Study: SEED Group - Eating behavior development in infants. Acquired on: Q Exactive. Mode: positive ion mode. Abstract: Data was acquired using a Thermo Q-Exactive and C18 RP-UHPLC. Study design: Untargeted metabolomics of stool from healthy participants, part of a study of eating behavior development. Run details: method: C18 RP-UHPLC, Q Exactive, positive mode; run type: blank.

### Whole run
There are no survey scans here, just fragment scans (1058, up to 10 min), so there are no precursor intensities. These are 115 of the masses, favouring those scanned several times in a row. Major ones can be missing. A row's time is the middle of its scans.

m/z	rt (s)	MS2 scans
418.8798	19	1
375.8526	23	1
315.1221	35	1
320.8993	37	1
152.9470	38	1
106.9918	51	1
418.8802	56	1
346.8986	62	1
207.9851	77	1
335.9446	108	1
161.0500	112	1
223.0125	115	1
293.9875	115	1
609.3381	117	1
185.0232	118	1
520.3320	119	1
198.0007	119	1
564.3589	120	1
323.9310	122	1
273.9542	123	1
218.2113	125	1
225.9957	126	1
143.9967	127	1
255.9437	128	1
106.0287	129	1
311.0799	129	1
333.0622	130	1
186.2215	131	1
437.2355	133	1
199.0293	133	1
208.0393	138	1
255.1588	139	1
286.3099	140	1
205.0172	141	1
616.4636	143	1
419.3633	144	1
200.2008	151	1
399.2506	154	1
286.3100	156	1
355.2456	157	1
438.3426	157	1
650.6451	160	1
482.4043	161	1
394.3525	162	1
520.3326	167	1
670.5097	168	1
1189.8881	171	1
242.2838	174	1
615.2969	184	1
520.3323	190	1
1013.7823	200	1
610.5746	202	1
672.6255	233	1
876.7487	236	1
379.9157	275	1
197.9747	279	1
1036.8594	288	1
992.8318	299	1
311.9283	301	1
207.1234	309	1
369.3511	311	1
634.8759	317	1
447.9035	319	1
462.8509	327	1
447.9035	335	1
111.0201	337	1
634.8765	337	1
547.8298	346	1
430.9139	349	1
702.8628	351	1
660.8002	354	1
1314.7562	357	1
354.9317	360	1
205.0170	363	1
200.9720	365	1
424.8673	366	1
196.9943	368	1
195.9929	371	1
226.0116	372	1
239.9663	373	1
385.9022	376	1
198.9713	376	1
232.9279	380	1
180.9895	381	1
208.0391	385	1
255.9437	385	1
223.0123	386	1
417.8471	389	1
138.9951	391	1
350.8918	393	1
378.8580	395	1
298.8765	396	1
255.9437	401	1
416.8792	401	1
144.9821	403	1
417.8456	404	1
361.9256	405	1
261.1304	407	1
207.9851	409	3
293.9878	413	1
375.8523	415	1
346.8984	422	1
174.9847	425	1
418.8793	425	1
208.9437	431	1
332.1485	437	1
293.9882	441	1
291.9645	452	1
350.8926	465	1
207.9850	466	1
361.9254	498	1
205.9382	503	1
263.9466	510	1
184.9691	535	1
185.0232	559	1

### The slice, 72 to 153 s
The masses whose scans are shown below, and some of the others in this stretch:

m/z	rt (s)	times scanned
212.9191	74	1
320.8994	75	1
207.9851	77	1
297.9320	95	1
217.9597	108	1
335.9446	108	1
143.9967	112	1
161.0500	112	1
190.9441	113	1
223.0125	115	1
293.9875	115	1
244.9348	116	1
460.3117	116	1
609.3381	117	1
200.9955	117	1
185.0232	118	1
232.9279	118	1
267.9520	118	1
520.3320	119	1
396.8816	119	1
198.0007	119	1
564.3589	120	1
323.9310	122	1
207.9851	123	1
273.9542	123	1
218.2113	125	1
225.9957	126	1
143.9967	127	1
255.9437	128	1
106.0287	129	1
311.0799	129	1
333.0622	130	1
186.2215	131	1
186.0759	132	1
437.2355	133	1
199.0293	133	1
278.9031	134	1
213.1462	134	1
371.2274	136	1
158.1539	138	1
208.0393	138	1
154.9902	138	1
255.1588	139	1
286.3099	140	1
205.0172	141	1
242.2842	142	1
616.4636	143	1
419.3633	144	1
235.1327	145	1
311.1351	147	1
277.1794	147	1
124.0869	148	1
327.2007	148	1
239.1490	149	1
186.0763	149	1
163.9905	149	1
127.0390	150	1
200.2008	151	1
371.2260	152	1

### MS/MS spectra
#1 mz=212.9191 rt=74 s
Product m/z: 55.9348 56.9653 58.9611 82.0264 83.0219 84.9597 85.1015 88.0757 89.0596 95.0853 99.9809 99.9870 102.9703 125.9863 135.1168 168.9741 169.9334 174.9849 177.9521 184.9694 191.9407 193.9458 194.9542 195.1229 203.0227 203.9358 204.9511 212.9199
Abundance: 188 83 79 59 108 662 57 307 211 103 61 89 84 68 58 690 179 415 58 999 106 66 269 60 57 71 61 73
Likely inorganic or metal-containing ion. Confidence 0.80.

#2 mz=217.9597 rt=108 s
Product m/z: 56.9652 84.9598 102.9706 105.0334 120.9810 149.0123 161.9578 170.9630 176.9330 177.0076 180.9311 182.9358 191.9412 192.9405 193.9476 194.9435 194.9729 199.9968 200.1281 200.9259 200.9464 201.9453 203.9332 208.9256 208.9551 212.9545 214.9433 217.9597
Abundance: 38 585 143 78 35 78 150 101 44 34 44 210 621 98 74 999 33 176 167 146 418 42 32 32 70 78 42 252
Likely inorganic or metal-containing ion. Confidence 0.80.

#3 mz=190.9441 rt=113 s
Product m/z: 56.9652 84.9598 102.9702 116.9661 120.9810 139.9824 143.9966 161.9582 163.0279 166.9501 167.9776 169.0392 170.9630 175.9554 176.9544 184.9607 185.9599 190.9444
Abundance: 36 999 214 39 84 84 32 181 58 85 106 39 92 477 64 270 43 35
Likely inorganic or metal-containing ion. Confidence 0.80.

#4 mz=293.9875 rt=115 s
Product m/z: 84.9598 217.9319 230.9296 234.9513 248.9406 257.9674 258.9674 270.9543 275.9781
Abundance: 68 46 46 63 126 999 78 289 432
Likely inorganic or metal-containing ion. Confidence 0.80.

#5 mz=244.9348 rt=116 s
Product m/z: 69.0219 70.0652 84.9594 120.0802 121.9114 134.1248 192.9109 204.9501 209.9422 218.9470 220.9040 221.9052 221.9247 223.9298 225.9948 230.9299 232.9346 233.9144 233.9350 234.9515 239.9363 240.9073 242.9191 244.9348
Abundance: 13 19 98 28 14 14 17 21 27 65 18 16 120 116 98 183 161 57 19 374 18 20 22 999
Likely inorganic or metal-containing ion. Confidence 0.80.

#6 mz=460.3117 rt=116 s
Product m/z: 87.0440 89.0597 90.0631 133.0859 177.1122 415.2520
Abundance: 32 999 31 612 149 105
Ion C20H46NO10+, likely [M+NH4]+ of C20H42O10; structure open. Confidence 0.89. Likely class: Organooxygen compounds.
Annotated peaks: 415.2520 = C18H39O10+ (loss of C2H7N); 177.1122 = C8H17O4+; 133.0859 = C6H13O3+; 89.0597 = C4H9O2+
Structure candidates for C20H42O10 [M+NH4]+, most likely first: PEG-10EO, CCOCCOCCOCCOCCOCCOCCOCCOCCOCCO: 33%; not listed: 67%

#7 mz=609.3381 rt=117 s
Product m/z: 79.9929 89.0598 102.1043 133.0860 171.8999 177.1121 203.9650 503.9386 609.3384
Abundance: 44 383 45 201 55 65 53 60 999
Not annotated.

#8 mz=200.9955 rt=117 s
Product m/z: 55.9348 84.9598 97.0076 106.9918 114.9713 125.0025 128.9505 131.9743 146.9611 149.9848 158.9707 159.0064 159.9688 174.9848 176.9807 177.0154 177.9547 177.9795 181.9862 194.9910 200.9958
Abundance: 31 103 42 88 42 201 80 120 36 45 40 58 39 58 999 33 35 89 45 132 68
Likely inorganic or metal-containing ion. Confidence 0.80.

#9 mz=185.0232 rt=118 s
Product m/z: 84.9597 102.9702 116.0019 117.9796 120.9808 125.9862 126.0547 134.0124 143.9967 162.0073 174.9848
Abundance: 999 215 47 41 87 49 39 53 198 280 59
Likely calcium adduct ion: CaC5H9N2O3+. Confidence 0.93.

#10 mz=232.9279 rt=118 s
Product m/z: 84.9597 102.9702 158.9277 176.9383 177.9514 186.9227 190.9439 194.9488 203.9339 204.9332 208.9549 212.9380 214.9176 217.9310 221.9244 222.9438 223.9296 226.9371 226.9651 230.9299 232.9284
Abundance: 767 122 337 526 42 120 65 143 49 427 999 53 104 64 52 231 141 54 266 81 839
Likely inorganic or metal-containing ion. Confidence 0.80.

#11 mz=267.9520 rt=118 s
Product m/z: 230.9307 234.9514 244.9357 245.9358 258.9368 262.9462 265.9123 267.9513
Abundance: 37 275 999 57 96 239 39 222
Likely inorganic or metal-containing ion. Confidence 0.80.

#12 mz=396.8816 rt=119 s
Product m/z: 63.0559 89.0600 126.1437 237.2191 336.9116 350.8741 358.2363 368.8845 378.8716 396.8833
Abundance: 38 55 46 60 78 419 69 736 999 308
Likely inorganic or metal-containing ion. Confidence 0.80.

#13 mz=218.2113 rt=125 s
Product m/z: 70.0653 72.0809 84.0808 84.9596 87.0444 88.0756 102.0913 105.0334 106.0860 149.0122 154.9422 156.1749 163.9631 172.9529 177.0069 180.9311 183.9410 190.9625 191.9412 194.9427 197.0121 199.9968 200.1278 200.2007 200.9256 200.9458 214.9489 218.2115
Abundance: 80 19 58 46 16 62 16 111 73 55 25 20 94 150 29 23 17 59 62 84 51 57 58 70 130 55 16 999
Ion formula probably C12H28NO2+.

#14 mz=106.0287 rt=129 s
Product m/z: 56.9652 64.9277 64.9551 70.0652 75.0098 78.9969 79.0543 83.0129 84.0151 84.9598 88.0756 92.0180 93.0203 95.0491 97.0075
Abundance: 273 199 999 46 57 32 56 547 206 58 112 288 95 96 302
No confident match or formula.

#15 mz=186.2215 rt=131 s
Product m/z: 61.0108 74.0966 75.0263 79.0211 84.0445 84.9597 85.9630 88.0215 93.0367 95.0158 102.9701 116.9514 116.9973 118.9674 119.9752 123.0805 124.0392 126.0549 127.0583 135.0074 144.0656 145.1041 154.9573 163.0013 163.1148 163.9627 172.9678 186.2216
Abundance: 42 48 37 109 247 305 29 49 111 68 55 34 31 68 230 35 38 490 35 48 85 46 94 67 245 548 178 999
Ion formula probably C12H28N+. Much of the strong signal is not assigned to this ion.

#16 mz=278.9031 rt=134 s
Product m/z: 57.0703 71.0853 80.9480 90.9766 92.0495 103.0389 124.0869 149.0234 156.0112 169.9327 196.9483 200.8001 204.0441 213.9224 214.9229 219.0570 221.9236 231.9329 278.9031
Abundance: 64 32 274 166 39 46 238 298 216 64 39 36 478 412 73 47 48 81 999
Not annotated.

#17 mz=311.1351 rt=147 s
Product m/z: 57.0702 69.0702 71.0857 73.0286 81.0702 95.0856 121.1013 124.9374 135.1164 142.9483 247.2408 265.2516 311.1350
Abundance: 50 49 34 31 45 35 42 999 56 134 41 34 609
Ion formula probably C16H20N2NaO3+. This ion alone may not settle the call. Much of the strong signal is not assigned to this ion.

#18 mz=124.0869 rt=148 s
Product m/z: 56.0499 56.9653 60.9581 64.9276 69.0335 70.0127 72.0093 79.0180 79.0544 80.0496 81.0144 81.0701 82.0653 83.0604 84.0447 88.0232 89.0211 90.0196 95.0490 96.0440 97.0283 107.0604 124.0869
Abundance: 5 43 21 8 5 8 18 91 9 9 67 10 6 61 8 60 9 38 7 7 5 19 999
Ion formula probably C6H10N3+.

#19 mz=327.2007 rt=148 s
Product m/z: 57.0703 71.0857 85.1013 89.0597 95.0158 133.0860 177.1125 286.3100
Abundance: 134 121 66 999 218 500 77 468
Tentatively heptaethylene glycol, OCCOCCOCCOCCOCCOCCOCCO (C14H30O8, [M+H]+). Confidence 0.61. Likely class: Organooxygen compounds.
Annotated peaks: 177.1125 = C8H17O4+ (loss of C6H14O4); 133.0860 = C6H13O3+ (loss of C8H18O5); 89.0597 = C4H9O2+; 85.1013 = C6H13+; 71.0857 = C5H11+; 57.0703 = C4H9+
Structure candidates for C14H30O8 [M+H]+, most likely first: heptaethylene glycol, OCCOCCOCCOCCOCCOCCOCCO: 61%; not listed: 39%

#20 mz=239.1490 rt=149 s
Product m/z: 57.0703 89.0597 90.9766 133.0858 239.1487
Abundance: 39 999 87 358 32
[M+H]+ of C10H22O6; probably pentaethylene glycol, OCCOCCOCCOCCOCCO or a near isomer. Confidence 0.83. Likely class: Organooxygen compounds.
Annotated peaks: 239.1487 = C10H23O6+ precursor; 133.0858 = C6H13O3+ (loss of C4H10O3); 89.0597 = C4H9O2+ (loss of C6H14O4)
Structure candidates for C10H22O6 [M+H]+, most likely first: pentaethylene glycol, OCCOCCOCCOCCOCCO: 45%; not listed: 55%

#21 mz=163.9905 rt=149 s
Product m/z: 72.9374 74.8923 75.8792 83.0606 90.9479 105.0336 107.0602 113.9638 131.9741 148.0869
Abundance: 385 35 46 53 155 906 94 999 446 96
Likely inorganic or metal-containing ion. Confidence 0.80.

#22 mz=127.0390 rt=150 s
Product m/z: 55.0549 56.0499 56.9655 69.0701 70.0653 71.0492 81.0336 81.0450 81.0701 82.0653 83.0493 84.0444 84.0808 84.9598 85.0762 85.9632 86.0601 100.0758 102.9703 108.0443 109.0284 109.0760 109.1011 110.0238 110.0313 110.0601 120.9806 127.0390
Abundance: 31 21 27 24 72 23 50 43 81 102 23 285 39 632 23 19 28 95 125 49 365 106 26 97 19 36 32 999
Mass differences fit H2O to 109.0284.

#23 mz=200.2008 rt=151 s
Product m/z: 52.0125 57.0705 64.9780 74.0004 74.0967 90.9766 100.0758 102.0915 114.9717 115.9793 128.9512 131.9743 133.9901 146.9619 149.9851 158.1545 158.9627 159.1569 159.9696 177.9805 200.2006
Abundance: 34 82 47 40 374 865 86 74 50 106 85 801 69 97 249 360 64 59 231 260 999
Ion C12H26NO+, likely [M+H]+ of C12H25NO; structure open. Much of the strong signal is not assigned to this ion.

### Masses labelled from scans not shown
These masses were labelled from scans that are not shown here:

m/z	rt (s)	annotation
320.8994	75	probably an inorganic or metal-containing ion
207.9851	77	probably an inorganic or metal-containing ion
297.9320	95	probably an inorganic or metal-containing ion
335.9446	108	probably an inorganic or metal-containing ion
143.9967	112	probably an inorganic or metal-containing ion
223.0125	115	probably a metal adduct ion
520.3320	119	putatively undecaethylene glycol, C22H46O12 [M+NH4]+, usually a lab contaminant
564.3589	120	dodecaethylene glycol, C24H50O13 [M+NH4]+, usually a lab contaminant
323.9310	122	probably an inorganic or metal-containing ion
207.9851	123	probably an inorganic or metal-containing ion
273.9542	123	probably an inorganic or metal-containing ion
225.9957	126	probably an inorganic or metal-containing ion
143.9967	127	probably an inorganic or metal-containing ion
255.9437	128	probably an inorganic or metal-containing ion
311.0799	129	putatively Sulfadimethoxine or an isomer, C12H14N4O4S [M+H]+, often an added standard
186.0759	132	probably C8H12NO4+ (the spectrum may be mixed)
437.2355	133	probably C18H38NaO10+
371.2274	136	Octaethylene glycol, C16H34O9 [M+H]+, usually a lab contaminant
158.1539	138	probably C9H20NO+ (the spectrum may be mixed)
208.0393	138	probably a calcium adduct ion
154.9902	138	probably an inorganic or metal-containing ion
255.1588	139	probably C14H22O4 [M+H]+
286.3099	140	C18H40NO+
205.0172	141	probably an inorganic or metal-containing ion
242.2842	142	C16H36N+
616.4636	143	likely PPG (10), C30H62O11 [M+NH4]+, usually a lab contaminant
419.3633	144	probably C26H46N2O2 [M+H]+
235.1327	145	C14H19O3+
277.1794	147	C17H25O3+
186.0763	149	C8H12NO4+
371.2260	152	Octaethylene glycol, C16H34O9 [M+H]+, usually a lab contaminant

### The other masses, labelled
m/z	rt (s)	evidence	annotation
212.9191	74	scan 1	probably an inorganic or metal-containing ion
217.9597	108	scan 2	probably an inorganic or metal-containing ion
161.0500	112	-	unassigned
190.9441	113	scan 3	probably an inorganic or metal-containing ion
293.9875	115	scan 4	probably an inorganic or metal-containing ion
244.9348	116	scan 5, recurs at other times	probably an inorganic or metal-containing ion (perhaps background, or a peak's tail)
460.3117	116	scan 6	probably C20H42O10 [M+NH4]+
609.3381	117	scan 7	unassigned
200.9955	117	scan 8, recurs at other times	probably an inorganic or metal-containing ion (perhaps background, or a peak's tail)
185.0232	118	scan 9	probably a calcium adduct ion
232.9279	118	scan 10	probably an inorganic or metal-containing ion
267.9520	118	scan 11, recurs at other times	probably an inorganic or metal-containing ion (perhaps background, or a peak's tail)
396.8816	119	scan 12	probably an inorganic or metal-containing ion
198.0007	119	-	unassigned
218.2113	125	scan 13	tentatively C12H28NO2+
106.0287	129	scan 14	unassigned
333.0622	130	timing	probably [M+Na]+ of the molecule that gives 311.0799 (putatively Sulfadimethoxine or an isomer), often an added standard
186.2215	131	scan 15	tentatively C12H28N+ (the spectrum may be mixed)
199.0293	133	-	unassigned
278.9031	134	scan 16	unassigned
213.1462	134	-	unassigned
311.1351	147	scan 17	tentatively C16H20N2NaO3+ (the spectrum may be mixed)
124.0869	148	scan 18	tentatively C6H10N3+
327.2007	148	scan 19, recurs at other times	tentatively heptaethylene glycol, C14H30O8 [M+H]+, usually a lab contaminant (perhaps background, or a peak's tail)
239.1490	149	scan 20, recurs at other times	likely pentaethylene glycol or an isomer, C10H22O6 [M+H]+, usually a lab contaminant (perhaps background, or a peak's tail)
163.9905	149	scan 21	probably an inorganic or metal-containing ion
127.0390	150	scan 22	unassigned
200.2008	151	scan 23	probably C12H25NO [M+H]+ (the spectrum may be mixed)

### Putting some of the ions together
- At 129 s, 2 masses probably come from one molecule, putatively Sulfadimethoxine or an isomer (C12H14N4O4S), often an added standard: 311.0799 [M+H]+ and 333.0622 [M+Na]+.